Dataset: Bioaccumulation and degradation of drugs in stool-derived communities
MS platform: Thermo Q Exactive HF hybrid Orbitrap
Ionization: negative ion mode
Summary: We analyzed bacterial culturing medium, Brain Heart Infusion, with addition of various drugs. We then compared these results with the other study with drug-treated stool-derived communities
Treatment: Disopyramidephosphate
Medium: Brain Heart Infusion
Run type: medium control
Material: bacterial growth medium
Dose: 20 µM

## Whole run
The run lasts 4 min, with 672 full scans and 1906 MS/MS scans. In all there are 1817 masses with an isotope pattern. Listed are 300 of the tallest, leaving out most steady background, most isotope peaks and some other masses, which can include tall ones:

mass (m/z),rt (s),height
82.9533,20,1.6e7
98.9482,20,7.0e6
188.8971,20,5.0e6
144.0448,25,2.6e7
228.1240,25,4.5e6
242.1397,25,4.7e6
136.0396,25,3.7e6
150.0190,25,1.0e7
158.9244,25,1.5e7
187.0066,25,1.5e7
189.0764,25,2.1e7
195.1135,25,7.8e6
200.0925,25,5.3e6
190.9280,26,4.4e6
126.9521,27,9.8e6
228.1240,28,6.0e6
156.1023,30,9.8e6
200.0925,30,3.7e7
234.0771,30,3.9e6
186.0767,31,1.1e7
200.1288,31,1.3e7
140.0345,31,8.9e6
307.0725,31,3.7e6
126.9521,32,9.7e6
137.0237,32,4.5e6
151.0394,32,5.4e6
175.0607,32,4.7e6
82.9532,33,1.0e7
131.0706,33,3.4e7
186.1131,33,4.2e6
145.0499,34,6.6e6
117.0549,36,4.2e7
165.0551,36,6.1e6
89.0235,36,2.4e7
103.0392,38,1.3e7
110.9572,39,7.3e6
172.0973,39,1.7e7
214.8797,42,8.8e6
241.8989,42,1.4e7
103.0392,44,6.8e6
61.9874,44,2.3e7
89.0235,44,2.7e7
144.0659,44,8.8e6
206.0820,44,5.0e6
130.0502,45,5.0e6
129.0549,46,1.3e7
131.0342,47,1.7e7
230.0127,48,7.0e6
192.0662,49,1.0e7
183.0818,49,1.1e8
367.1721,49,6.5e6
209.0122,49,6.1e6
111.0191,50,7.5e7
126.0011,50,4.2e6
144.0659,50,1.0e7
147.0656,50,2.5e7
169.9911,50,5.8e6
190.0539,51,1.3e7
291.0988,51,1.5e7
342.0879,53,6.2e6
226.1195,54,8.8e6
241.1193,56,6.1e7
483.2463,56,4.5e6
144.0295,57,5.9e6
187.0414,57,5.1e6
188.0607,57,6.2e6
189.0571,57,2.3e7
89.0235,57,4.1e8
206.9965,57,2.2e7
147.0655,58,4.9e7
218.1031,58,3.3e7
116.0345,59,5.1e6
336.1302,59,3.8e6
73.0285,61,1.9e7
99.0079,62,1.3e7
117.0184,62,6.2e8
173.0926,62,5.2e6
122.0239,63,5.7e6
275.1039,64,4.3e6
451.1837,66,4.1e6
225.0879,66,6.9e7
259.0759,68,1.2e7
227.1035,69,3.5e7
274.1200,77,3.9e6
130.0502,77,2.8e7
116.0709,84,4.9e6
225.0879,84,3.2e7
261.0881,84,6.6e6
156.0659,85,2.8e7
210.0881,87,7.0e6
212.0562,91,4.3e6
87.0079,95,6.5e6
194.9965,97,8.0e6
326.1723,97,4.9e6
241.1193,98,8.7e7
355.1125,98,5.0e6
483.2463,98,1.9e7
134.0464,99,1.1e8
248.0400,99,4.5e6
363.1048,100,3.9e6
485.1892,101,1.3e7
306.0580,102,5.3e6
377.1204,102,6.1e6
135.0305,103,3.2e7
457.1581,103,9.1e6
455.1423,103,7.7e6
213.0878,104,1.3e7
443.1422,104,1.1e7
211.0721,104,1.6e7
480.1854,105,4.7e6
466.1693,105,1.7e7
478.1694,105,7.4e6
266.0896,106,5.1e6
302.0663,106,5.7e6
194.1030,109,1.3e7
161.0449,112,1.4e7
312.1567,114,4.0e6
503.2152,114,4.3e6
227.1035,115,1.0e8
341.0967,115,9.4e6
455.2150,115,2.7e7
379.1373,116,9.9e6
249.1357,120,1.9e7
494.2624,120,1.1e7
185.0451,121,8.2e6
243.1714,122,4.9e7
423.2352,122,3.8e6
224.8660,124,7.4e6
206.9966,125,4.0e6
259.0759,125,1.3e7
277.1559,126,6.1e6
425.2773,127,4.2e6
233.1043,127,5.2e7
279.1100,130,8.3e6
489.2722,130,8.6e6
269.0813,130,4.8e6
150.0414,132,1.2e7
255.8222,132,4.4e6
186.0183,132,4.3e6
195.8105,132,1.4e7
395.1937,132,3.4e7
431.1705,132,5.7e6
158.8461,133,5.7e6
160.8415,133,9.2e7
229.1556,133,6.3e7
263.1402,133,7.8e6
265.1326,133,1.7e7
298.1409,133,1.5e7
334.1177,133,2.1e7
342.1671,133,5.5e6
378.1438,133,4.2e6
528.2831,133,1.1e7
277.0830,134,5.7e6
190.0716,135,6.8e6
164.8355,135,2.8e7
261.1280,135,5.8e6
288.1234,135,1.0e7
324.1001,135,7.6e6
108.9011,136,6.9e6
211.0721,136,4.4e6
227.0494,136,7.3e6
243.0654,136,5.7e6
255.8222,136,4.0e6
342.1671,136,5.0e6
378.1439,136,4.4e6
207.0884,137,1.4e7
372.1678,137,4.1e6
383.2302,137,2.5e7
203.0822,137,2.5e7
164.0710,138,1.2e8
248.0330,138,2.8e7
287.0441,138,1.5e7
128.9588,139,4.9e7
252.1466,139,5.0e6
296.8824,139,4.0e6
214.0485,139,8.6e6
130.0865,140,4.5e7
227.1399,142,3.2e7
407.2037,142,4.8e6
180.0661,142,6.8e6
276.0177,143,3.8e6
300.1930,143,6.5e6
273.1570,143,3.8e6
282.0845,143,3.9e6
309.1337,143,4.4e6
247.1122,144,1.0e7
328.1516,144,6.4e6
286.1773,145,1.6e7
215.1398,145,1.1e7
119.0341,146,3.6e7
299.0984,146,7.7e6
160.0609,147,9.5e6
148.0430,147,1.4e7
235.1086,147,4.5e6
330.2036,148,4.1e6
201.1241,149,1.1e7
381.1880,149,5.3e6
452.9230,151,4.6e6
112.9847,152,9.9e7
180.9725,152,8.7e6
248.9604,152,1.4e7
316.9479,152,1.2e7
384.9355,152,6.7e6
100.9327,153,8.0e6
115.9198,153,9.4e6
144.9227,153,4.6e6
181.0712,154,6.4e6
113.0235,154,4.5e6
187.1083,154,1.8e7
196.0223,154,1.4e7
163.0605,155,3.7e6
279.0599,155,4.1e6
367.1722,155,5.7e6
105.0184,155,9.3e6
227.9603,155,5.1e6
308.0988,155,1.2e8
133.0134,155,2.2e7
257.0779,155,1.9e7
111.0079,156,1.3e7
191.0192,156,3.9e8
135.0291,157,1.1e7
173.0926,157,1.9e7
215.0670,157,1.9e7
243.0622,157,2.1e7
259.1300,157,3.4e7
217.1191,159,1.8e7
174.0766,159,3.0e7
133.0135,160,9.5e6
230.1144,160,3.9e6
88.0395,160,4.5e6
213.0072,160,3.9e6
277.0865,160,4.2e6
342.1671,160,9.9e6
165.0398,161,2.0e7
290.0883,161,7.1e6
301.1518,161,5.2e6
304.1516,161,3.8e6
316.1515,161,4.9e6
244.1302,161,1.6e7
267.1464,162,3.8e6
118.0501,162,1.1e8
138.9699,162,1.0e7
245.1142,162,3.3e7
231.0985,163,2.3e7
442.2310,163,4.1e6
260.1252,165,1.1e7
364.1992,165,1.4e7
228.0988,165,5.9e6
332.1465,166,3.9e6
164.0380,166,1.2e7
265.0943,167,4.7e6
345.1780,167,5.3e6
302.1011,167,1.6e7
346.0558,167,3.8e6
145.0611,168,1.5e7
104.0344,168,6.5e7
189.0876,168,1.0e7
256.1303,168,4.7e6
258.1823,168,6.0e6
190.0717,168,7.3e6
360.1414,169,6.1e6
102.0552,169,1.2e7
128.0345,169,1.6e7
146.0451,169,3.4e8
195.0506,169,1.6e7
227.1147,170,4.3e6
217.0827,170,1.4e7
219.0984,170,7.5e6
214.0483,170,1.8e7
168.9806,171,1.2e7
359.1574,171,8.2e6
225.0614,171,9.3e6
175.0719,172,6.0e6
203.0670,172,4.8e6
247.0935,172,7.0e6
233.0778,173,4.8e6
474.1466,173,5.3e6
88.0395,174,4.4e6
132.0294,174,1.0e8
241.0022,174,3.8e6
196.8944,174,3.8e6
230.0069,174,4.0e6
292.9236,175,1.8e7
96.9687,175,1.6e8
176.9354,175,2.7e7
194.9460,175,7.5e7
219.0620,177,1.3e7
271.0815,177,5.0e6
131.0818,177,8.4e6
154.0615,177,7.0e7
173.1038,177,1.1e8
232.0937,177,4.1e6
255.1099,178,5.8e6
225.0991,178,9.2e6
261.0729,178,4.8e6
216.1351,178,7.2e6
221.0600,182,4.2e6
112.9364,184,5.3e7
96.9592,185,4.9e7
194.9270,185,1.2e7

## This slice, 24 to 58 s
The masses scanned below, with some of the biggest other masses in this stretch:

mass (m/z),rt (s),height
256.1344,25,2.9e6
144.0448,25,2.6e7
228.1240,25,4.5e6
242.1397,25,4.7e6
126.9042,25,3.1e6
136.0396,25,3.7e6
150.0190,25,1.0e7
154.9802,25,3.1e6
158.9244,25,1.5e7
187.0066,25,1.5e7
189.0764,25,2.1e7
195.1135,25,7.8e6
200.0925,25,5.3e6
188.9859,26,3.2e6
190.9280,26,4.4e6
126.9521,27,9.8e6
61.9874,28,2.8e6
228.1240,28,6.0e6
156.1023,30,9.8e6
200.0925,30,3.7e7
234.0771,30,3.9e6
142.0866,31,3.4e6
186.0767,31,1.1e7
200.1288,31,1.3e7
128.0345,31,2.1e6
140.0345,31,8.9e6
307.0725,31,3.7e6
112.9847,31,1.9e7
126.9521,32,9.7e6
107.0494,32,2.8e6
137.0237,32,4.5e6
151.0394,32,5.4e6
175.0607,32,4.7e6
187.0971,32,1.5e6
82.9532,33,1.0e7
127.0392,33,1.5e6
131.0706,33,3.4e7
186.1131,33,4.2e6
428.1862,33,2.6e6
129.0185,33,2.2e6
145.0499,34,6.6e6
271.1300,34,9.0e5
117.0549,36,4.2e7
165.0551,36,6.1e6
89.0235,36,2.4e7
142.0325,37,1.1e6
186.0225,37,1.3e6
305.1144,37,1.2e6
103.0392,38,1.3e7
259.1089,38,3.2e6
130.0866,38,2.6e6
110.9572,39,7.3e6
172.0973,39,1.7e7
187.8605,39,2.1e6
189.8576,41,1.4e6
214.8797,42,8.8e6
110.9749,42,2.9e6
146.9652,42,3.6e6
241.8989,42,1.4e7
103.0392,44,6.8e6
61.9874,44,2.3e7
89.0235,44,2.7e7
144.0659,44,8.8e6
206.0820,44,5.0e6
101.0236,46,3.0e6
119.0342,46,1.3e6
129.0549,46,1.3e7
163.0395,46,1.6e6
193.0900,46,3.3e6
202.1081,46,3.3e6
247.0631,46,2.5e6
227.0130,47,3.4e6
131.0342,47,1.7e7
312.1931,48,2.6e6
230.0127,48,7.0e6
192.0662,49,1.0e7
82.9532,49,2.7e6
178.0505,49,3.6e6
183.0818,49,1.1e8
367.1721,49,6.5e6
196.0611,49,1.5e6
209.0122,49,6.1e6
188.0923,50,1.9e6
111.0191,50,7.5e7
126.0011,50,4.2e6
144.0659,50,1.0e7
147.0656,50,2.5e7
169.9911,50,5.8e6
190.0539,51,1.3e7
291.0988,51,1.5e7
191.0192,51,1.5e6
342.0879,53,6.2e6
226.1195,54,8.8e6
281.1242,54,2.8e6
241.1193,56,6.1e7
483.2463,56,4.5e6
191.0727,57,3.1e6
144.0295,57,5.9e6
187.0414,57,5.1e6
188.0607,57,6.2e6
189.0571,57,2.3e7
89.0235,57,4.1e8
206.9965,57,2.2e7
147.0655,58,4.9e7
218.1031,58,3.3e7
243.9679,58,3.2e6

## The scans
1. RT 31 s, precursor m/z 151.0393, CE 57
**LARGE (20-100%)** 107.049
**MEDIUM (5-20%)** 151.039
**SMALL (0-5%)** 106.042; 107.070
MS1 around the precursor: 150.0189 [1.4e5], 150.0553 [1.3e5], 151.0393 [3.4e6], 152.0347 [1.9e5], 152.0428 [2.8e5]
C8H7O3-; most likely C8H8O3 as [M-H]-. No structure assigned.
Structure candidates for C8H8O3 [M-H]-, most likely first:
  2-Hydroxyphenylacetic acid, O=C(O)Cc1ccccc1O, p=0.28
  4-hydroxy-3-methylbenzoic acid, Cc1cc(C(=O)O)ccc1O, p=0.08
  3-Methylsalicylic acid, Cc1cccc(C(=O)O)c1O, p=0.07
  6-Methylsalicylic acid, Cc1cccc(O)c1C(=O)O, p=0.06
  5-Methylsalicylic acid, Cc1ccc(O)c(C(=O)O)c1, p=0.04
  not listed, p=0.47
Assigned peaks:
  m/z 107.049 C7H7O-
  m/z 151.039 C8H7O3- (precursor)

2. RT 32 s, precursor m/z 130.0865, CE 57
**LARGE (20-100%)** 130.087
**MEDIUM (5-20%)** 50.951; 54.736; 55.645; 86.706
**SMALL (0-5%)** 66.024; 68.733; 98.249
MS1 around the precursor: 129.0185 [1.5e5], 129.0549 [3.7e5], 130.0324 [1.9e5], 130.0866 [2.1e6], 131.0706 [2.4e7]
The ion is C6H12NO2-. Possibly formed in the source.

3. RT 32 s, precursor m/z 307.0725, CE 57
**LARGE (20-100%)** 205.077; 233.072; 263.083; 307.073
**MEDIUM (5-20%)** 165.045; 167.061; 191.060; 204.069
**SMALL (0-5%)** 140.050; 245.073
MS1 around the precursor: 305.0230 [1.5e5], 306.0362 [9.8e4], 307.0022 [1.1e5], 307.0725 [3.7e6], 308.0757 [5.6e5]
[M-H]- of C17H12N2O4, probably Flazin, O=C(O)c1cc2c([nH]c3ccccc32)c(-c2ccc(CO)o2)n1. Class: Harmala alkaloids.
Structure candidates for C17H12N2O4 [M-H]-, most likely first:
  Flazin, O=C(O)c1cc2c([nH]c3ccccc32)c(-c2ccc(CO)o2)n1, p=0.75
  not listed, p=0.25
Assigned peaks:
  m/z 167.061 C11H7N2-
  m/z 191.060 C13H7N2-
  m/z 205.077 C14H9N2-
  m/z 233.072 C15H9N2O-
  m/z 263.083 C16H11N2O2-
  m/z 307.073 C17H11N2O4- (precursor)

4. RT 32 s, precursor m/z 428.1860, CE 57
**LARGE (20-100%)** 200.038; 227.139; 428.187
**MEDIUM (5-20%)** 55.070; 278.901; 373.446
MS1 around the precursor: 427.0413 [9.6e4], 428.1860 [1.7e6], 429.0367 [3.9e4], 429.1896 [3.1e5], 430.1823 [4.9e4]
Ion formula probably C19H30N3O6S-.
Assigned peaks:
  m/z 200.038 C8H10NO3S-
  m/z 227.139 C11H19N2O3-
  m/z 428.187 C19H30N3O6S- (precursor)

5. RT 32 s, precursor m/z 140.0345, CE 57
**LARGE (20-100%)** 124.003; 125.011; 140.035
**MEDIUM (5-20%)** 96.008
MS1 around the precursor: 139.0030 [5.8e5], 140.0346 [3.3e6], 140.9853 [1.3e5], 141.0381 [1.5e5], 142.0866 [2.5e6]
C6H6NO3-; most likely C6H7NO3 as [M-H]-. No structure assigned.
Assigned peaks:
  m/z 96.008 C4H2NO2-
  m/z 140.035 C6H6NO3- (precursor)

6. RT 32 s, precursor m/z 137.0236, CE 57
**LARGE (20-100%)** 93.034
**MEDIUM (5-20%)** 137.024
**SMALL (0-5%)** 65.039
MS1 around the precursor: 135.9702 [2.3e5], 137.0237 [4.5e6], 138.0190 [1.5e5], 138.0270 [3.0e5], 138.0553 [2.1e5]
[M-H]- of C7H6O3; best candidate, uncertain: Salicylic acid, O=C(O)c1ccccc1O.
Structure candidates for C7H6O3 [M-H]-, most likely first:
  Salicylic acid, O=C(O)c1ccccc1O, p=0.54
  4-Hydroxybenzoic acid, O=C(O)c1ccc(O)cc1, p=0.13
  5-oxocyclohexa-1,3-diene-1-carboxylic acid, O=C1C=CC=C(C(=O)O)C1, p=0.04
  not listed, p=0.29
Assigned peaks:
  m/z 93.034 C6H5O-
  m/z 137.024 C7H5O3- (precursor)

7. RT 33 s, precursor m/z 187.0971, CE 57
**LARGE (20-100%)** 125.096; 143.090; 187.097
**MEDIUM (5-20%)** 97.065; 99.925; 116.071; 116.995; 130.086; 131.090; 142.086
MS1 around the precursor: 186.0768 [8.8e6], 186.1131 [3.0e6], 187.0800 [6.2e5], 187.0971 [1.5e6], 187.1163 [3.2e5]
[M-H]- of C9H16O4, probably Azelaic acid, O=C(O)CCCCCCCC(=O)O. Class: Fatty Acyls.
Structure candidates for C9H16O4 [M-H]-, most likely first:
  Azelaic acid, O=C(O)CCCCCCCC(=O)O, p=0.71
  3,4-dimethylheptanedioic acid, CC(CCC(=O)O)C(C)CC(=O)O, p=0.08
  3-ethylheptanedioic acid, CCC(CCCC(=O)O)CC(=O)O, p=0.07
  not listed, p=0.14
Assigned peaks:
  m/z 97.065 C6H9O-
  m/z 125.096 C8H13O-
  m/z 187.097 C9H15O4- (precursor)

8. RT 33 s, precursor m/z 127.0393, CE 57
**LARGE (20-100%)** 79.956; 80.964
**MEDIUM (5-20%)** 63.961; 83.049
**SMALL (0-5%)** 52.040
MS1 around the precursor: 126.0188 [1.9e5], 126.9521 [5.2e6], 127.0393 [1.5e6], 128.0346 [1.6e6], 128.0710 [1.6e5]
Likely inorganic or metal-containing ion. The spectrum may be mixed.

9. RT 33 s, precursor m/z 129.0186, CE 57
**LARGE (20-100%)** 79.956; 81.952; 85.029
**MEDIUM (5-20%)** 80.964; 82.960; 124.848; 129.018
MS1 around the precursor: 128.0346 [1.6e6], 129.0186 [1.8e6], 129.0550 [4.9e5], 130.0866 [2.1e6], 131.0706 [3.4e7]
C5H5O4-; most likely C5H6O4 as [M-H]-. No structure assigned.
Structure candidates for C5H6O4 [M-H]-, most likely first:
  Citraconic acid, CC(=CC(=O)O)C(=O)O, p=0.11
  Itaconic acid, C=C(CC(=O)O)C(=O)O, p=0.07
  2-(4-oxooxetan-2-yl)acetic acid, O=C(O)CC1CC(=O)O1, p=0.05
  3-acetyloxirane-2-carboxylic acid, CC(=O)C1OC1C(=O)O, p=0.03
  not listed, p=0.74
Assigned peaks:
  m/z 85.029 C4H5O2-
  m/z 129.018 C5H5O4- (precursor)

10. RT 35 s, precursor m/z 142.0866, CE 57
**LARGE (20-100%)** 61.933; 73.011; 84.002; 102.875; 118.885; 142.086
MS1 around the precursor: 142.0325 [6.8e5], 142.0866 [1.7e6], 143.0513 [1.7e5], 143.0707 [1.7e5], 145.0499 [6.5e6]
Ion formula probably C7H12NO2-. Much of the strong signal is not assigned to this ion.

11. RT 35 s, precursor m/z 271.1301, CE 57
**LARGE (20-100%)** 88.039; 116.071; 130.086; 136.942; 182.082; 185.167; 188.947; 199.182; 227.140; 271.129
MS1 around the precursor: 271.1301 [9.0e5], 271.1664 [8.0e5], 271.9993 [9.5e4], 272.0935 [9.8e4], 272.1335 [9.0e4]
Ion formula probably C12H19N2O5-. The spectrum may be mixed.
Assigned peaks:
  m/z 88.039 C3H6NO2-
  m/z 116.071 C5H10NO2-
  m/z 130.086 C6H12NO2-
  m/z 182.082 C9H12NO3-
  m/z 227.140 C11H19N2O3-
  m/z 271.129 C12H19N2O5- (precursor)

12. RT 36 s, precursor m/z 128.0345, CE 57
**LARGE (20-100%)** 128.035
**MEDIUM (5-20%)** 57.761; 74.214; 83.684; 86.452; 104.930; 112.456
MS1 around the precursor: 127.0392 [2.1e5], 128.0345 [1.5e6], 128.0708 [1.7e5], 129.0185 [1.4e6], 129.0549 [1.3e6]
Ion formula probably C5H6NO3-. A better scan would help confirm this.

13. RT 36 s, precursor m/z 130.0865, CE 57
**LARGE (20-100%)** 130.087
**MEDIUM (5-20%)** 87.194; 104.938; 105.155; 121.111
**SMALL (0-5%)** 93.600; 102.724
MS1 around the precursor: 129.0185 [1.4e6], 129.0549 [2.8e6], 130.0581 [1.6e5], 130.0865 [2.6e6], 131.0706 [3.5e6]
Ion formula probably C6H12NO2-. A better scan would help confirm this.

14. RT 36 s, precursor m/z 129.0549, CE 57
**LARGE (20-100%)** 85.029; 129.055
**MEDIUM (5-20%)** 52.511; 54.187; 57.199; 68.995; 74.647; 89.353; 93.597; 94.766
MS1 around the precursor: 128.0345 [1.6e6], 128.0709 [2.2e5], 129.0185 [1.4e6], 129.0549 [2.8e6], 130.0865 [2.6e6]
C6H9O3-; most likely C6H10O3 as [M-H]-. No structure assigned. A better scan would help confirm this.
Structure candidates for C6H10O3 [M-H]-, most likely first:
  2-Oxohexanoic acid, CCCCC(=O)C(=O)O, p=0.31
  4-methyl-2-oxopentanoic acid, CC(C)CC(=O)C(=O)O, p=0.06
  4-hydroxy-2-methylidenepentanoic acid, C=C(CC(C)O)C(=O)O, p=0.04
  not listed, p=0.59
Assigned peaks:
  m/z 85.029 C4H5O2-
  m/z 129.055 C6H9O3- (precursor)

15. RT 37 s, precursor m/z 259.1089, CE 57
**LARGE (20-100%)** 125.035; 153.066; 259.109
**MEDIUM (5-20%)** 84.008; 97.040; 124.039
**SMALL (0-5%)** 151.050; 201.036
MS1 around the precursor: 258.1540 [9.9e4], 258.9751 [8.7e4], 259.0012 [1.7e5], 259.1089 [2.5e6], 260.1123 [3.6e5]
[M-H]-, C14H16N2O3, c1cc(O)ccc1CC1N=C(O)C2CCCN2C1=O, cyclo(tyrosyl-prolyl) [level 2].
Assigned peaks:
  m/z 84.008 C3H2NO2-
  m/z 97.040 C4H5N2O-
  m/z 124.039 C6H6NO2-
  m/z 125.035 C5H5N2O2-
  m/z 153.066 C7H9N2O2- from *C1N=C(O)C2CCCN2C1=O
  m/z 259.109 C14H15N2O3- (precursor)

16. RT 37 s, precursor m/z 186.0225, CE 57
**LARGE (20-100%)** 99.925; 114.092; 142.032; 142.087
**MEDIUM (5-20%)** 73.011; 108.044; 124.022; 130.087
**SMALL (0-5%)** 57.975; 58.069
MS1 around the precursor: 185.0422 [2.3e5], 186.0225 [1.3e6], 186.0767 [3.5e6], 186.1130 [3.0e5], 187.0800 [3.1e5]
Ion formula probably C7H8NO3S-. Much of the strong signal is not assigned to this ion. The spectrum may be mixed.

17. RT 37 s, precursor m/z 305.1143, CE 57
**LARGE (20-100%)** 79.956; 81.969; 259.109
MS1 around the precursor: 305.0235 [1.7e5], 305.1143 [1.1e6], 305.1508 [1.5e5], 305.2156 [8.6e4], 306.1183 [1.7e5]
Elutes with scan 15, and together they fit one molecule, C14H16N2O3, as [M-H]- there and [M+HCOO]- here. So this ion is probably C15H17N2O5-.
Assigned peaks:
  m/z 259.109 C14H15N2O3-

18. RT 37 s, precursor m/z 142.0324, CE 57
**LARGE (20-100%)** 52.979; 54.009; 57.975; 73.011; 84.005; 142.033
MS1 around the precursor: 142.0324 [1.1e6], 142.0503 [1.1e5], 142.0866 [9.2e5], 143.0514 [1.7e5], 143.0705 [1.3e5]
Ion formula probably C6H8NOS-. A better scan would help confirm this.
Assigned peaks:
  m/z 57.975 CNS-
  m/z 73.011 C3H5S-
  m/z 142.033 C6H8NOS- (precursor)

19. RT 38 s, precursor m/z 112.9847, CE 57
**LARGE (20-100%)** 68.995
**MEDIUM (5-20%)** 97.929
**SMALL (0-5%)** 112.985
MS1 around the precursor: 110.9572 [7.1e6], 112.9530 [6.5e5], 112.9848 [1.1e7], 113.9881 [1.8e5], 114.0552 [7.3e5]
[M-H]- of C2HF3O2, probably Trifluoroacetic acid, O=C(O)C(F)(F)F. Class: Carboxylic acids and derivatives.
Structure candidates for C2HF3O2 [M-H]-, most likely first:
  Trifluoroacetic acid, O=C(O)C(F)(F)F, p=0.82
  not listed, p=0.18
Assigned peaks:
  m/z 68.995 CF3-
  m/z 112.985 C2F3O2- (precursor)

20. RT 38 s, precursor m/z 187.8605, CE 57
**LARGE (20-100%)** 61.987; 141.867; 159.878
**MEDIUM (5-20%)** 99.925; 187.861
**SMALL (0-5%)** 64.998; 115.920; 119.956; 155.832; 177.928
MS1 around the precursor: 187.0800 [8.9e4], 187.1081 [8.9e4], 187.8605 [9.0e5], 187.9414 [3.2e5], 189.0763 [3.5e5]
Likely inorganic or metal-containing ion.

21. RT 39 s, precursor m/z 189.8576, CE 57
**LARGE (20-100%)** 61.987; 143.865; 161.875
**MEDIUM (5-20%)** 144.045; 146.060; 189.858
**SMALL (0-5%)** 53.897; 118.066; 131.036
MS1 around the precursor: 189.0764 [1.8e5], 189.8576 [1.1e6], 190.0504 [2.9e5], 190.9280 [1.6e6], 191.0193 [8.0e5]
Likely inorganic or metal-containing ion. A better scan would help confirm this.

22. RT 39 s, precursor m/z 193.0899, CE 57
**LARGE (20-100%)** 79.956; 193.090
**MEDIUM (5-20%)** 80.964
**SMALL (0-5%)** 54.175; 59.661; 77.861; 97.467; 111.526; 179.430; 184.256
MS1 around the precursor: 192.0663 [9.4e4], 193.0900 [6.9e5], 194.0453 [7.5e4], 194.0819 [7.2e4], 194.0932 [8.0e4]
C8H17O3S-; most likely C8H18O3S as [M-H]-. No structure assigned. Class: Organic sulfonic acids and derivatives.
Structure candidates for C8H18O3S [M-H]-, most likely first:
  octane-1-sulfonic acid, CCCCCCCCS(=O)(=O)O, p=0.48
  not listed, p=0.52
Assigned peaks:
  m/z 80.964 HO3S-
  m/z 193.090 C8H17O3S- (precursor)

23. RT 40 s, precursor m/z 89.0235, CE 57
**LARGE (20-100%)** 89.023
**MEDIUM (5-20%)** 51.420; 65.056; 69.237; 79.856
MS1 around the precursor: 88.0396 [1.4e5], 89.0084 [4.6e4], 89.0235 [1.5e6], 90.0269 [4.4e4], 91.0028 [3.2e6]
The ion is C3H5O3-. A better scan would help confirm this.

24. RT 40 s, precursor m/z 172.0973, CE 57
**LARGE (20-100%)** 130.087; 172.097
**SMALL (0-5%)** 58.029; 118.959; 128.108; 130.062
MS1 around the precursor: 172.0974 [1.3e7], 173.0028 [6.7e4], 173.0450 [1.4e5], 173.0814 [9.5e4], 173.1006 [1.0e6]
[M-H]- of C8H15NO3; a weak lead is N-acetyl-l-leucine, CC(=O)NC(CC(C)C)C(=O)O or something close to it. Class: Carboxylic acids and derivatives.
Assigned peaks:
  m/z 128.108 C7H14NO-
  m/z 130.087 C6H12NO2-
  m/z 172.097 C8H14NO3- (precursor)

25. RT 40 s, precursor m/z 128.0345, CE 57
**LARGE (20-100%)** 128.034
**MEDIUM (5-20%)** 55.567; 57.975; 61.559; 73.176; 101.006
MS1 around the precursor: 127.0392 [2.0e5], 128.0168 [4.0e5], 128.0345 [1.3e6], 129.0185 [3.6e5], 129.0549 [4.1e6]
Ion formula probably C5H6NO3-. A better scan would help confirm this.

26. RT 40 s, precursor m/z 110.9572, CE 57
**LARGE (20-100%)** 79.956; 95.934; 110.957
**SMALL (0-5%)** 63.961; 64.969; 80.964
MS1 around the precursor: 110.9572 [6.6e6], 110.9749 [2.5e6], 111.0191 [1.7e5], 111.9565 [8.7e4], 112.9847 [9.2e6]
[M-H]- of CH4O2S2; best candidate, uncertain: (sulfanylsulfonyl)methane, CS(=O)(=O)S. Class: Sulfonyls.
Structure candidates for CH4O2S2 [M-H]-, most likely first:
  (sulfanylsulfonyl)methane, CS(=O)(=O)S, p=0.53
  sulfinosulfanylmethane, CSS(=O)O, p=0.14
  not listed, p=0.33

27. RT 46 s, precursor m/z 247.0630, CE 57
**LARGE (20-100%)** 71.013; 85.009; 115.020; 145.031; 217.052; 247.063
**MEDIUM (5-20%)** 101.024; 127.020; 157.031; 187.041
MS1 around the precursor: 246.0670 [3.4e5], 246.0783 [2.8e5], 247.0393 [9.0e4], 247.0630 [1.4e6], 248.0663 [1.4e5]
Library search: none. No confident formula. Mass differences fit CH2O to 217.052, C2H4O2 to 187.041, C5H8O4 to 115.020, C6H10O5 to 85.009.

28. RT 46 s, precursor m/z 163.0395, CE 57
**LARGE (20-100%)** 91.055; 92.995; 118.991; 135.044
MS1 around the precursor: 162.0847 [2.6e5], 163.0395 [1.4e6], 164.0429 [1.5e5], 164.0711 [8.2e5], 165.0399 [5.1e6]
C9H7O3-; most likely C9H8O3 as [M-H]-. No structure assigned.
Structure candidates for C9H8O3 [M-H]-, most likely first:
  Phenylpyruvic acid, O=C(O)C(=O)Cc1ccccc1, p=0.14
  3-ethenyl-4-[(Z)-prop-1-enyl]furan-2,5-dione, C=CC1=C(C=CC)C(=O)OC1=O, p=0.03
  not listed, p=0.83
Assigned peaks:
  m/z 91.055 C7H7-
  m/z 135.044 C8H7O2-

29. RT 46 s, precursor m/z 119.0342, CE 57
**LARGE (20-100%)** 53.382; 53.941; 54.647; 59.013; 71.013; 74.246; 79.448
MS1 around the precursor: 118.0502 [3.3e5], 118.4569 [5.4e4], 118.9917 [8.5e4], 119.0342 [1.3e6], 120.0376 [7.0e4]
The ion is C4H7O4-. Much of the strong signal is not assigned to this ion.

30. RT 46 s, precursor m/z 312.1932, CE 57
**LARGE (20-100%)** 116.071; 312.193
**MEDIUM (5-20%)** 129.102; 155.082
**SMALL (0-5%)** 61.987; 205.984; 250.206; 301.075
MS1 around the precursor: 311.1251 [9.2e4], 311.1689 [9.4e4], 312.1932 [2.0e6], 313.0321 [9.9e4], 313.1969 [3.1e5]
Ion formula probably C15H26N3O4-. Class: Carboxylic acids and derivatives.
Assigned peaks:
  m/z 116.071 C5H10NO2-
  m/z 129.102 C6H13N2O-
  m/z 155.082 C7H11N2O2-
  m/z 312.193 C15H26N3O4- (precursor)

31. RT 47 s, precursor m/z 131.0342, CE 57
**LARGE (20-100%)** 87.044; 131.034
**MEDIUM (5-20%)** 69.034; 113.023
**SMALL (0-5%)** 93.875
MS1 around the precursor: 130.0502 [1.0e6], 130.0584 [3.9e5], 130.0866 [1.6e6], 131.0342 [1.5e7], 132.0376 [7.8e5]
[M-H]- of C5H8O4; best candidate, uncertain: Glutaric acid, O=C(O)CCCC(=O)O.
Structure candidates for C5H8O4 [M-H]-, most likely first:
  Glutaric acid, O=C(O)CCCC(=O)O, p=0.65
  Methylsuccinic acid, CC(CC(=O)O)C(=O)O, p=0.04
  2-hydroxy-2-methyl-3-oxobutanoic acid, CC(=O)C(C)(O)C(=O)O, p=0.03
  not listed, p=0.28
Assigned peaks:
  m/z 69.034 C4H5O-
  m/z 87.044 C4H7O2-
  m/z 113.023 C5H5O3-
  m/z 131.034 C5H7O4- (precursor)

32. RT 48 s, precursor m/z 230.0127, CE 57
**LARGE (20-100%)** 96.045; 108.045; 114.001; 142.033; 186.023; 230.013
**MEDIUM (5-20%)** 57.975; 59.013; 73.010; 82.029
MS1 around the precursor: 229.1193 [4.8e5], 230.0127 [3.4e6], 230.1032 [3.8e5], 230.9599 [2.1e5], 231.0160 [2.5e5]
[M-H]- of C8H9NO5S; best candidate, uncertain: O=C(O)C1CSC2(C(=O)O)CCC(=O)N12. Class: Carboxylic acids and derivatives.
Structure candidates for C8H9NO5S [M-H]-, most likely first:
  O=C(O)C1CSC2(C(=O)O)CCC(=O)N12, p=0.54
  not listed, p=0.46
Assigned peaks:
  m/z 57.975 CNS-
  m/z 59.013 C2H3O2-
  m/z 73.010 C3H5S-
  m/z 82.029 C4H4NO-
  m/z 96.045 C5H6NO-
  m/z 108.045 C6H6NO-
  m/z 114.001 C4H4NOS-
  m/z 142.033 C6H8NOS-
  m/z 186.023 C7H8NO3S-
  m/z 230.013 C8H8NO5S- (precursor)

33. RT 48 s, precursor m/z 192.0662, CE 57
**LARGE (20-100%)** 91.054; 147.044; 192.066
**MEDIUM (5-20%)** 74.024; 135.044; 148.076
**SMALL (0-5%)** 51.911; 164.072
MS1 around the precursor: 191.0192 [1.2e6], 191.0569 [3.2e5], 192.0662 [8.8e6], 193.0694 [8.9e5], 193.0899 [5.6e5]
[M-H]- of C10H11NO3, probably N-Formyl-phenylalanine, O=CNC(Cc1ccccc1)C(=O)O. Class: Carboxylic acids and derivatives.
Structure candidates for C10H11NO3 [M-H]-, most likely first:
  N-Formyl-phenylalanine, O=CNC(Cc1ccccc1)C(=O)O, p=0.79
  not listed, p=0.21
Assigned peaks:
  m/z 74.024 C2H4NO2- glycinate
  m/z 91.054 C7H7- from *Cc1ccccc1
  m/z 135.044 C8H7O2-
  m/z 147.044 C9H7O2-
  m/z 148.076 C9H10NO-
  m/z 164.072 C9H10NO2-
  m/z 192.066 C10H10NO3- (precursor)

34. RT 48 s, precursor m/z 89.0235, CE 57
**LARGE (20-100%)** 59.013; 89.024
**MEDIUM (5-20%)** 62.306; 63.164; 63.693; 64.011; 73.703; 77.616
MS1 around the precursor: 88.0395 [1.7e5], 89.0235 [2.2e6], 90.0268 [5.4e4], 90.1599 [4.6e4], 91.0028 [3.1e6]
C3H5O3-; most likely C3H6O3 as [M-H]-. No structure assigned. A better scan would help confirm this.
Structure candidates for C3H6O3 [M-H]-, most likely first:
  3-hydroxypropionic acid, O=C(O)CCO, p=0.05
  Methoxyacetic acid, COCC(=O)O, p=0.03
  3-(hydroxymethyl)oxiran-2-ol, OCC1OC1O, p=0.03
  not listed, p=0.89
Assigned peaks:
  m/z 59.013 C2H3O2-
  m/z 89.024 C3H5O3- (precursor)

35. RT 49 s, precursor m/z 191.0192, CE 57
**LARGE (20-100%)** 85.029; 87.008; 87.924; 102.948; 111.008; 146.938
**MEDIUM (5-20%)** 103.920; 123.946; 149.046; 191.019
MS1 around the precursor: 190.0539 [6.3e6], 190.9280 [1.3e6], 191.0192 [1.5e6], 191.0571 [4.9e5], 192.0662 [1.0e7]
[M-H]- of C6H8O7, probably Citric acid, O=C(O)CC(O)(CC(=O)O)C(=O)O. Much of the strong signal is not assigned to this ion. The spectrum may be mixed.

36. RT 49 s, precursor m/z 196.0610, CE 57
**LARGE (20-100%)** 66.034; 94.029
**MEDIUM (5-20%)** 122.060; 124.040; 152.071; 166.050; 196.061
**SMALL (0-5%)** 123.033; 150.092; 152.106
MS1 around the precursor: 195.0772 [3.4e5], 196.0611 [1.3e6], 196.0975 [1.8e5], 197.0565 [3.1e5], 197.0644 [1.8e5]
C7H11NNaO4-; most likely C7H13NO4 as [M+Na-2H]-. No structure assigned. Class: Carboxylic acids and derivatives. This ion alone may not settle the call.
Assigned peaks:
  m/z 66.034 C4H4N-
  m/z 94.029 C5H4NO-
  m/z 122.060 C7H8NO-
  m/z 124.040 C6H6NO2-

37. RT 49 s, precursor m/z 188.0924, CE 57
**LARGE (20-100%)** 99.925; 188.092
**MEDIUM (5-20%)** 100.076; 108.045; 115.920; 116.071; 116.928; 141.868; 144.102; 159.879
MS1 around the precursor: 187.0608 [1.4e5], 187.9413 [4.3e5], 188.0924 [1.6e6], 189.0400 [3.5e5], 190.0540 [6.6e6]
C8H14NO4-; most likely C8H15NO4 as [M-H]-. No structure assigned.

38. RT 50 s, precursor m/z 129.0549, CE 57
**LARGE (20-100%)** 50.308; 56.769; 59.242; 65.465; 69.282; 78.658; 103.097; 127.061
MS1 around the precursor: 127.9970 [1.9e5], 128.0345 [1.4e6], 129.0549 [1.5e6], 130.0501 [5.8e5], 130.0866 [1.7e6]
Ion formula probably C6H9O3-. A better scan would help confirm this. Much of the strong signal is not assigned to this ion.

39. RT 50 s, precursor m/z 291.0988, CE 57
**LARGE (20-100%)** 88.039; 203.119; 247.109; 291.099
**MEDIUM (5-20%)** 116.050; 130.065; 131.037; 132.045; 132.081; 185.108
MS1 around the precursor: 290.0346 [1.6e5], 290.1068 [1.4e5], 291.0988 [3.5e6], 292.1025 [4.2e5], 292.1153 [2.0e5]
Ion formula probably C14H15N2O5-.
Assigned peaks:
  m/z 88.039 C3H6NO2-
  m/z 116.050 C8H6N-
  m/z 130.065 C9H8N-
  m/z 132.045 C8H6NO-
  m/z 132.081 C9H10N-
  m/z 185.108 C12H13N2-
  m/z 203.119 C12H15N2O-
  m/z 247.109 C13H15N2O3-
  m/z 291.099 C14H15N2O5- (precursor)

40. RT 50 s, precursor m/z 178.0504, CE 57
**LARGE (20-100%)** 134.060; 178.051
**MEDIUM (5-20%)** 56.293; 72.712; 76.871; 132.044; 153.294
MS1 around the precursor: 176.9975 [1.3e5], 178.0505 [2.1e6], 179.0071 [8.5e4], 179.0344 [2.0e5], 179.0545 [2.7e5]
The ion is C9H8NO3-.
Assigned peaks:
  m/z 132.044 C8H6NO-
  m/z 134.060 C8H8NO-
  m/z 178.051 C9H8NO3- (precursor)

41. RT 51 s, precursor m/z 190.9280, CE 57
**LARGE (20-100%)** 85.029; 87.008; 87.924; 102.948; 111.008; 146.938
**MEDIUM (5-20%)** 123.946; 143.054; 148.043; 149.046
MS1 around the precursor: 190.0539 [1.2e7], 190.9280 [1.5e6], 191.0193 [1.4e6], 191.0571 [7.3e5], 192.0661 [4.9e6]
Likely inorganic or metal-containing ion. The spectrum may be mixed.

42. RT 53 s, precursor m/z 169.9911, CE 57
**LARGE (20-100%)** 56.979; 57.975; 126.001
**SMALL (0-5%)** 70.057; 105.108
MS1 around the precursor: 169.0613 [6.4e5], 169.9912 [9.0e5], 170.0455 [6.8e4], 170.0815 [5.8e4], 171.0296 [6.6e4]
C6H4NO3S-; most likely C6H5NO3S as [M-H]-. No structure assigned.
Structure candidates for C6H5NO3S [M-H]-, most likely first:
  2-acetyl-1,3-thiazole-4-carboxylic acid, CC(=O)c1nc(C(=O)O)cs1, p=0.23
  5-acetyl-1,3-thiazole-2-carboxylic acid, CC(=O)c1cnc(C(=O)O)s1, p=0.04
  2-acetyl-1,3-thiazole-5-carboxylic acid, CC(=O)c1ncc(C(=O)O)s1, p=0.03
  not listed, p=0.70
Assigned peaks:
  m/z 56.979 C2HS-
  m/z 57.975 CNS-
  m/z 126.001 C5H4NOS-

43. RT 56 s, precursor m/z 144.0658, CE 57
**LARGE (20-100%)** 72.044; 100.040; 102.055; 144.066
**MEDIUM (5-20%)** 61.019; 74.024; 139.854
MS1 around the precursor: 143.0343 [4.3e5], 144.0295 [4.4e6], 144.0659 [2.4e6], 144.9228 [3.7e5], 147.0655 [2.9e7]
C6H10NO3-; most likely C6H11NO3 as [M-H]-. No structure assigned. Class: Carboxylic acids and derivatives.
Assigned peaks:
  m/z 72.044 C3H6NO-
  m/z 74.024 C2H4NO2-
  m/z 100.040 C4H6NO2-
  m/z 102.055 C4H8NO2-
  m/z 144.066 C6H10NO3- (precursor)

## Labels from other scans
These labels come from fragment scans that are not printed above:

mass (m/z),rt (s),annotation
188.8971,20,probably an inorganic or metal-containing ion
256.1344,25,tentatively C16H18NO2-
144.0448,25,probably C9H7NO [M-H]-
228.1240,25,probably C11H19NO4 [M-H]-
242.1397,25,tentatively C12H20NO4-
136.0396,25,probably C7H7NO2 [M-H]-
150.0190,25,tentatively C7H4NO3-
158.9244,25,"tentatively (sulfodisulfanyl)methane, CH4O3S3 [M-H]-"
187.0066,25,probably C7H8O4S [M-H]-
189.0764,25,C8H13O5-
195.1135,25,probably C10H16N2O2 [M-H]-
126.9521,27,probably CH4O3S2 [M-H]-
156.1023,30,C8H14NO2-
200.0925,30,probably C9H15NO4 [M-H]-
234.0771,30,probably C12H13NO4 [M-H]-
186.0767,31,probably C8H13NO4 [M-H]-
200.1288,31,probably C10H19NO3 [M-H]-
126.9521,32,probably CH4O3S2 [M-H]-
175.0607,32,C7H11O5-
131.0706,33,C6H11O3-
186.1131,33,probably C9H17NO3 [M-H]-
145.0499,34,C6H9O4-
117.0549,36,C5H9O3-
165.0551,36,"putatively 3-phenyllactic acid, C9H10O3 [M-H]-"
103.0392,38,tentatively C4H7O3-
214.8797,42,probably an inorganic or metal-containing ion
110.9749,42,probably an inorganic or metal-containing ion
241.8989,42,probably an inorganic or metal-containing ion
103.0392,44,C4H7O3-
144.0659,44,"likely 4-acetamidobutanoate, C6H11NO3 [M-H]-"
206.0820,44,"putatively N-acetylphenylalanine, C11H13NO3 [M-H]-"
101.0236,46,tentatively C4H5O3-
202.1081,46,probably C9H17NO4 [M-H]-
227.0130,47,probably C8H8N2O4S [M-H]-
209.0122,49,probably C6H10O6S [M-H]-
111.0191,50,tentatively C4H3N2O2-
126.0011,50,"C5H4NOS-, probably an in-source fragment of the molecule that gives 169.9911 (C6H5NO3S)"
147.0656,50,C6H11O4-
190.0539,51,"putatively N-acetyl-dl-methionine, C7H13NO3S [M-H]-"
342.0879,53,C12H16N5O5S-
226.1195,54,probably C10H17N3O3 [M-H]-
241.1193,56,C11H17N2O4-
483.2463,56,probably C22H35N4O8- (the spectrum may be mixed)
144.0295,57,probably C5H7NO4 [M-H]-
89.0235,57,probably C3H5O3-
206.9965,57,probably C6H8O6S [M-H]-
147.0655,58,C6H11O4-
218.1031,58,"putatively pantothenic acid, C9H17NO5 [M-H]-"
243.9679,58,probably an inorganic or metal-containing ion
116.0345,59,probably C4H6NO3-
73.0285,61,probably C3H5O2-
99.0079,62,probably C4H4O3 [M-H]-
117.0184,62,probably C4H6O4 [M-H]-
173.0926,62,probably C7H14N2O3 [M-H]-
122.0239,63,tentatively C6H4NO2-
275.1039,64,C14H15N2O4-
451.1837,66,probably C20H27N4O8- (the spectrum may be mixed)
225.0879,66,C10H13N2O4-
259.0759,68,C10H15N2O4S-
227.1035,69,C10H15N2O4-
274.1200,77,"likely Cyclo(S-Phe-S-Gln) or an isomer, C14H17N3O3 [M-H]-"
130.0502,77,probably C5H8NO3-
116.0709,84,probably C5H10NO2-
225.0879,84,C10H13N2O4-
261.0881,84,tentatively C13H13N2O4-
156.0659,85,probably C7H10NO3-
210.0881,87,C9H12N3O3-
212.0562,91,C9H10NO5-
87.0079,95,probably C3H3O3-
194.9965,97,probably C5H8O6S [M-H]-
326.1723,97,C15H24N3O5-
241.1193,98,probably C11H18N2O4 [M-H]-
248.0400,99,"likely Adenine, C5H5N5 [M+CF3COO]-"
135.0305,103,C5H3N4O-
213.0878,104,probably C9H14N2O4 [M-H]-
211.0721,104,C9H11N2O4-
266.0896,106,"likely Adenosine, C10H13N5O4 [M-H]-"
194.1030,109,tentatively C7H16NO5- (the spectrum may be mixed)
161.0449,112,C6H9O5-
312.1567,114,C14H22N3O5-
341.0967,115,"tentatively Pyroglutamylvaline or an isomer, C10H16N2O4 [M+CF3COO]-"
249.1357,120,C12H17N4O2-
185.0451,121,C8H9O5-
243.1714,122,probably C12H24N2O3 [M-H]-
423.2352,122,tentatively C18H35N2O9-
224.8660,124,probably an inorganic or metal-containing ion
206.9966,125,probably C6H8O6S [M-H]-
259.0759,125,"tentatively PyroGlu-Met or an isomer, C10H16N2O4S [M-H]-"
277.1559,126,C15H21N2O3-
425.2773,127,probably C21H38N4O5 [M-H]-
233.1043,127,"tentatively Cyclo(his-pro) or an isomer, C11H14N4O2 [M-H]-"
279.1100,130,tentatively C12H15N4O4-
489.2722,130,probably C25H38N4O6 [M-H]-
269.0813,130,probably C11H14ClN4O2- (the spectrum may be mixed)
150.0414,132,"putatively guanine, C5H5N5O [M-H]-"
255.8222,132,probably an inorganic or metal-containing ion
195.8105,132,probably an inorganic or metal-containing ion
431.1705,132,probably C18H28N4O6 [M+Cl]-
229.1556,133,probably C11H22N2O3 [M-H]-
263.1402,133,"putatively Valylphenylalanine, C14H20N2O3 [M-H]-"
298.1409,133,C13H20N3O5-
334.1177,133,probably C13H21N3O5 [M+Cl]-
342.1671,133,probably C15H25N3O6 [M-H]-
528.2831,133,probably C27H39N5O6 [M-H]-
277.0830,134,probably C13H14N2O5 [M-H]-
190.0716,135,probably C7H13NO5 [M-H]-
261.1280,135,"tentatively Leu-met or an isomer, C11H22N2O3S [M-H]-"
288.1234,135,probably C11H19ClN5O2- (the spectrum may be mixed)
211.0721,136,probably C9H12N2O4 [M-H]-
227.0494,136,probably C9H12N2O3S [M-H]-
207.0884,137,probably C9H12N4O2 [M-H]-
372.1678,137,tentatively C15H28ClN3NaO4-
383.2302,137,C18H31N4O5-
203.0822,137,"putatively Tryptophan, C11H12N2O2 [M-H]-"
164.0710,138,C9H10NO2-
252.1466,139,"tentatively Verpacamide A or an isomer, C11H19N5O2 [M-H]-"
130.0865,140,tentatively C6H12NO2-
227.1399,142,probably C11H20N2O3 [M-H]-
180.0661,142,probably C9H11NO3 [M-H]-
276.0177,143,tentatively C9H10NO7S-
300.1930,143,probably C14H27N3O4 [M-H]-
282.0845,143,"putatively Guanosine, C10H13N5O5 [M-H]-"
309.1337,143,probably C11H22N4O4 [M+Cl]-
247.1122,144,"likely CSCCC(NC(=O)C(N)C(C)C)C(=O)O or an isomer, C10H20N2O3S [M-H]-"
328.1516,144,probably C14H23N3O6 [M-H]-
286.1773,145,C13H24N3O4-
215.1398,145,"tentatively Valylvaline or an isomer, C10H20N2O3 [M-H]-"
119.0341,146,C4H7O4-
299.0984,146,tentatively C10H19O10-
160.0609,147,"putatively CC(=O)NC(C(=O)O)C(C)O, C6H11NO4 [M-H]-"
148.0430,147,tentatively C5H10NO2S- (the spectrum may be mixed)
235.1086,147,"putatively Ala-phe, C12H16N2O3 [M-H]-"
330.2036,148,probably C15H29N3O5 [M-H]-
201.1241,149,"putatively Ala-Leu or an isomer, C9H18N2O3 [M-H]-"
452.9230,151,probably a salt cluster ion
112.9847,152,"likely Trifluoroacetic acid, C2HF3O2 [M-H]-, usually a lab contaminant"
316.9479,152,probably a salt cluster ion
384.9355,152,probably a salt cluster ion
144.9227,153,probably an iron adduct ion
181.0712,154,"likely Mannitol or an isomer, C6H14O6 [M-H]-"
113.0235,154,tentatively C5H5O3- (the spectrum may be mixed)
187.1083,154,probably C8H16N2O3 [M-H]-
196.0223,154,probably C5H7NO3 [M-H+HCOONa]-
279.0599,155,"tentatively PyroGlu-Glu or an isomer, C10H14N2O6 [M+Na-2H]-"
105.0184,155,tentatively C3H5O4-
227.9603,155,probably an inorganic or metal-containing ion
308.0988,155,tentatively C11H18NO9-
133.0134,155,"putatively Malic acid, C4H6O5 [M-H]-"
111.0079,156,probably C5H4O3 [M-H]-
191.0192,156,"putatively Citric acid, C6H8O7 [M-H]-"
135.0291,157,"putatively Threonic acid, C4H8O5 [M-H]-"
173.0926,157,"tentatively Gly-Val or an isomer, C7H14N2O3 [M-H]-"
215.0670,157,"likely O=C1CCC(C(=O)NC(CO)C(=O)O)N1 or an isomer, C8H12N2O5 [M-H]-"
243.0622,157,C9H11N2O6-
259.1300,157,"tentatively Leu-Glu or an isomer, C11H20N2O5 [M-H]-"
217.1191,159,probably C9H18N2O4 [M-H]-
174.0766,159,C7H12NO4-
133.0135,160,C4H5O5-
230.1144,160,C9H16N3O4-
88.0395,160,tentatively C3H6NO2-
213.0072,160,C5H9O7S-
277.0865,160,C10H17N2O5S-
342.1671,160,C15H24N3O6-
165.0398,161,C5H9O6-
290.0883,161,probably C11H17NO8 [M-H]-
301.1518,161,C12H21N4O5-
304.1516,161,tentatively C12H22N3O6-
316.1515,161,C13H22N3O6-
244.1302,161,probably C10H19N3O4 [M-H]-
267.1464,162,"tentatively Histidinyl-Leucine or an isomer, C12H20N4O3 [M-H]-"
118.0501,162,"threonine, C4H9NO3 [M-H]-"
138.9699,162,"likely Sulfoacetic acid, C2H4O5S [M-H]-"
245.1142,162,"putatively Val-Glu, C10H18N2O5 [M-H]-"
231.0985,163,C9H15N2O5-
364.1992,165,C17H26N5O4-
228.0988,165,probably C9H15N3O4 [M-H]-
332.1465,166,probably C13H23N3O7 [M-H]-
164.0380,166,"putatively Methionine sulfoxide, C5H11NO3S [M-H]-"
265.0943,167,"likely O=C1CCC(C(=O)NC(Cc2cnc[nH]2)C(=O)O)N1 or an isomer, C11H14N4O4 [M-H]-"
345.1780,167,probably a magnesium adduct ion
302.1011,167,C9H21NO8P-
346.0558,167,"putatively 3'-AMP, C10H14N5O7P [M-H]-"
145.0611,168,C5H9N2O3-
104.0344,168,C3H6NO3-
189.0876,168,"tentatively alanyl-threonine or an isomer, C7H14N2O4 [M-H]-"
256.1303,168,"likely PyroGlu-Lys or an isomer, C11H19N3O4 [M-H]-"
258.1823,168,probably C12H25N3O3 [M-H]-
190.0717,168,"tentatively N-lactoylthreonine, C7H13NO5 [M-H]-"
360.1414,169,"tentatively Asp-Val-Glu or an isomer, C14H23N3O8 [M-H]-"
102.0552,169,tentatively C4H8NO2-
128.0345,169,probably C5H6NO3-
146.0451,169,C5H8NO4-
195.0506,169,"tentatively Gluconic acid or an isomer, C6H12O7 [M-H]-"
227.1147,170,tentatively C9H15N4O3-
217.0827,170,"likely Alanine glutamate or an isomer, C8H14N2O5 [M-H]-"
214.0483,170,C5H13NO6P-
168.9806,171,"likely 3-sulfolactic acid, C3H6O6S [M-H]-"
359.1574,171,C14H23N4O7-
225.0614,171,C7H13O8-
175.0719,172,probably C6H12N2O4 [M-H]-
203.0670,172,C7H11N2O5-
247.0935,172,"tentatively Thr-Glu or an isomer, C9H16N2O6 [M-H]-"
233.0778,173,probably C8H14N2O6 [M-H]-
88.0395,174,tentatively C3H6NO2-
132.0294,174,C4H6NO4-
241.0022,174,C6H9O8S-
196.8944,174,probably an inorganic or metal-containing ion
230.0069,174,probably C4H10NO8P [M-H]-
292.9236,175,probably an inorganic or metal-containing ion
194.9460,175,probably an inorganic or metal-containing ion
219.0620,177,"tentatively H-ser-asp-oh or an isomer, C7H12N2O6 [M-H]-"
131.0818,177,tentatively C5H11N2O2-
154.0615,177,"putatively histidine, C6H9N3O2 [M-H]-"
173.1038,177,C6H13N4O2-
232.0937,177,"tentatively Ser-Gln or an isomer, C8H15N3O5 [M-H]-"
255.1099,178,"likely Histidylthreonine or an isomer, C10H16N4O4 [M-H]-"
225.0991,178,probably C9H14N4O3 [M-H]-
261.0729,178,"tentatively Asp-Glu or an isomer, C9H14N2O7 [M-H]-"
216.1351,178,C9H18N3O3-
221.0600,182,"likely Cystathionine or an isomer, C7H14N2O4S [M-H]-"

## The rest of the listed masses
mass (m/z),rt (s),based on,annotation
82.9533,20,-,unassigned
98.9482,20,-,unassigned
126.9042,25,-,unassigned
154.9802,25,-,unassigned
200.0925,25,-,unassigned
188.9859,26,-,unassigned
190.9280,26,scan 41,probably an inorganic or metal-containing ion
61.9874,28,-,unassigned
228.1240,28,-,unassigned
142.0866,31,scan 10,tentatively C7H12NO2- (the spectrum may be mixed)
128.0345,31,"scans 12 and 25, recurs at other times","tentatively C5H6NO3- (perhaps background, or a peak's tail)"
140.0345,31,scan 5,probably C6H7NO3 [M-H]-
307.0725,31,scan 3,"likely Flazin, C17H12N2O4 [M-H]-"
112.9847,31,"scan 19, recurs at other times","likely Trifluoroacetic acid, C2HF3O2 [M-H]-, usually a lab contaminant (perhaps background, or a peak's tail)"
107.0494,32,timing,probably an in-source fragment of the molecule that gives 151.0394 (C8H8O3)
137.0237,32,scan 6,"tentatively Salicylic acid, C7H6O3 [M-H]-"
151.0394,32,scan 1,probably C8H8O3 [M-H]-
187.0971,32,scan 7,"likely Azelaic acid, C9H16O4 [M-H]-"
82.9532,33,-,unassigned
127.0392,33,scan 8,probably an inorganic or metal-containing ion
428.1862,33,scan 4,tentatively C19H30N3O6S-
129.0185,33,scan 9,probably C5H6O4 [M-H]-
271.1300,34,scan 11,tentatively C12H19N2O5- (the spectrum may be mixed)
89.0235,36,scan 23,probably C3H5O3-
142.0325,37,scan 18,tentatively C6H8NOS-
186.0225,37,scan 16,tentatively C7H8NO3S- (the spectrum may be mixed)
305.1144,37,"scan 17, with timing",probably [M+HCOO]- of the molecule that gives 259.1089 (putatively cyclo(tyrosyl-prolyl))
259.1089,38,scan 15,"putatively cyclo(tyrosyl-prolyl), C14H16N2O3 [M-H]-"
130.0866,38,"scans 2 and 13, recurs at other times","probably C6H12NO2- (perhaps background, or a peak's tail)"
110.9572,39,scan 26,"tentatively (sulfanylsulfonyl)methane, CH4O2S2 [M-H]-"
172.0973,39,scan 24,"tentatively N-acetyl-l-leucine or an isomer, C8H15NO3 [M-H]-"
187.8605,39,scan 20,probably an inorganic or metal-containing ion
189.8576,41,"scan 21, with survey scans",probably an isotope peak of 187.8605
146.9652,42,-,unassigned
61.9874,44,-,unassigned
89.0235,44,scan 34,probably C3H6O3 [M-H]-
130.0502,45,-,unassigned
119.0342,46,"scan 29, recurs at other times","probably C4H7O4- (the spectrum may be mixed) (perhaps background, or a peak's tail)"
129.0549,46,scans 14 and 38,probably C6H10O3 [M-H]-
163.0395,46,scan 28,probably C9H8O3 [M-H]-
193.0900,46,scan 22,probably C8H18O3S [M-H]-
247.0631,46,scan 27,unassigned
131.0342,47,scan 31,"tentatively Glutaric acid, C5H8O4 [M-H]-"
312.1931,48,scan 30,tentatively C15H26N3O4-
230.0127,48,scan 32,"tentatively O=C(O)C1CSC2(C(=O)O)CCC(=O)N12, C8H9NO5S [M-H]-"
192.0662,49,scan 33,"likely N-Formyl-phenylalanine, C10H11NO3 [M-H]-"
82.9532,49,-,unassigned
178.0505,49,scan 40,C9H8NO3-
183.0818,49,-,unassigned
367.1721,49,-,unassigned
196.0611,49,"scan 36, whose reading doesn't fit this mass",unassigned
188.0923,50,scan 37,probably C8H15NO4 [M-H]-
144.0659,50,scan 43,probably C6H11NO3 [M-H]-
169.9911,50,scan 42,probably C6H5NO3S [M-H]-
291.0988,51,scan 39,tentatively C14H15N2O5-
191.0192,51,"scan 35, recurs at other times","likely Citric acid, C6H8O7 [M-H]- (the spectrum may be mixed) (perhaps background, or a peak's tail)"
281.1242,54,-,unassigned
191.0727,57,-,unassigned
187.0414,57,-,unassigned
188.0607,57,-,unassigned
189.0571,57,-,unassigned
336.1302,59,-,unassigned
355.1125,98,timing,probably [M+CF3COO]- of the molecule that gives 241.1193 (C11H18N2O4)
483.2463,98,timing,probably [2M-H]- of the molecule that gives 241.1193 (C11H18N2O4)
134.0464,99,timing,probably [M-H]- of the molecule that gives 248.0400 (likely Adenine)
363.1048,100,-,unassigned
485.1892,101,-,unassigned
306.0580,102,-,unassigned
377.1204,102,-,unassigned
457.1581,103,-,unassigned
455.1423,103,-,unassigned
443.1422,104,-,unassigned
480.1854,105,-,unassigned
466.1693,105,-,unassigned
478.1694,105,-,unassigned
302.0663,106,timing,probably [M+Cl]- of the molecule that gives 266.0896 (likely Adenosine)
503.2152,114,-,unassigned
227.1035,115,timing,probably [M-H]- of the molecule that gives 341.0967 (tentatively Pyroglutamylvaline or an isomer)
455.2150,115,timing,probably [2M-H]- of the molecule that gives 341.0967 (tentatively Pyroglutamylvaline or an isomer)
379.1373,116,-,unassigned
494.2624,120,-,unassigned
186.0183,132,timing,probably [M+Cl]- of the molecule that gives 150.0414 (putatively guanine)
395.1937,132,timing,probably [M-H]- of the molecule that gives 431.1705 (C18H28N4O6)
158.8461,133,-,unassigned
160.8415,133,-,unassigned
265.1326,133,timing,probably [M+Cl]- of the molecule that gives 229.1556 (C11H22N2O3)
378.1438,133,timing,probably [M+Cl]- of the molecule that gives 342.1671 (C15H25N3O6)
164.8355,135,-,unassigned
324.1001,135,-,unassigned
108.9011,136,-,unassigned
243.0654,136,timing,probably [M+Cl]- of the molecule that gives 207.0884 (C9H12N4O2)
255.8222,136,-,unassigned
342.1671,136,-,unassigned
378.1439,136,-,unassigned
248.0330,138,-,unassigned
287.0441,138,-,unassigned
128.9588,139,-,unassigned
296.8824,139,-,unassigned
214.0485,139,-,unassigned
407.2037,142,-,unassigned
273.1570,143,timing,probably [M-H]- of the molecule that gives 309.1337 (C11H22N4O4)
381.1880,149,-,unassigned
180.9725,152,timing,"probably [M-H+HCOONa]- of the molecule that gives 112.9847 (likely Trifluoroacetic acid), usually a lab contaminant"
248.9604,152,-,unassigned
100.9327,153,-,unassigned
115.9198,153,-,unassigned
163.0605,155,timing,probably [M-H-H2O]- of the molecule that gives 181.0712 (likely Mannitol or an isomer)
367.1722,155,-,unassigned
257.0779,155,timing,probably [M-H]- of the molecule that gives 279.0599 (tentatively PyroGlu-Glu or an isomer)
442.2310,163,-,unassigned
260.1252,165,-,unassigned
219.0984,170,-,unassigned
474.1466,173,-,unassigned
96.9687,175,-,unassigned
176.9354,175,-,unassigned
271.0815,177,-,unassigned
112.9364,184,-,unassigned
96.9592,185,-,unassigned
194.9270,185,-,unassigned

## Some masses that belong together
- At 32 s, 2 masses probably come from one molecule, C8H8O3: 151.0394 [M-H]- and 107.0494 fragment.
- At 38 s, 2 masses probably come from one molecule, putatively cyclo(tyrosyl-prolyl) (C14H16N2O3): 259.1089 [M-H]- and 305.1144 [M+HCOO]-.
- At 50 s, 2 masses probably come from one molecule, C6H5NO3S: 169.9911 [M-H]- and 126.0011 fragment.
- At 98 s, 3 masses probably come from one molecule, C11H18N2O4: 241.1193 [M-H]-, 355.1125 [M+CF3COO]- and 483.2463 [2M-H]-.
- At 99 s, 2 masses probably come from one molecule, likely Adenine (C5H5N5): 248.0400 [M+CF3COO]- and 134.0464 [M-H]-.
- At 106 s, 2 masses probably come from one molecule, likely Adenosine (C10H13N5O4): 266.0896 [M-H]- and 302.0663 [M+Cl]-.
- At 115 s, 3 masses probably come from one molecule, tentatively Pyroglutamylvaline or an isomer (C10H16N2O4): 341.0967 [M+CF3COO]-, 227.1035 [M-H]- and 455.2150 [2M-H]-.
- At 132 s, 2 masses probably come from one molecule, putatively guanine (C5H5N5O): 150.0414 [M-H]- and 186.0183 [M+Cl]-.
- At 132 s, 2 masses probably come from one molecule, C18H28N4O6: 431.1705 [M+Cl]- and 395.1937 [M-H]-.
- At 133 s, 2 masses probably come from one molecule, C11H22N2O3: 229.1556 [M-H]- and 265.1326 [M+Cl]-.
- At 133 s, 2 masses probably come from one molecule, C15H25N3O6: 342.1671 [M-H]- and 378.1438 [M+Cl]-.
- At 137 s, 2 masses probably come from one molecule, C9H12N4O2: 207.0884 [M-H]- and 243.0654 [M+Cl]-.
- At 143 s, 2 masses probably come from one molecule, C11H22N4O4: 309.1337 [M+Cl]- and 273.1570 [M-H]-.
- At 152 s, 2 masses probably come from one molecule, likely Trifluoroacetic acid (C2HF3O2), usually a lab contaminant: 112.9847 [M-H]- and 180.9725 [M-H+HCOONa]-.
- At 154 s, 2 masses probably come from one molecule, likely Mannitol or an isomer (C6H14O6): 181.0712 [M-H]- and 163.0605 [M-H-H2O]-.
- At 155 s, 2 masses probably come from one molecule, tentatively PyroGlu-Glu or an isomer (C10H14N2O6): 279.0599 [M+Na-2H]- and 257.0779 [M-H]-.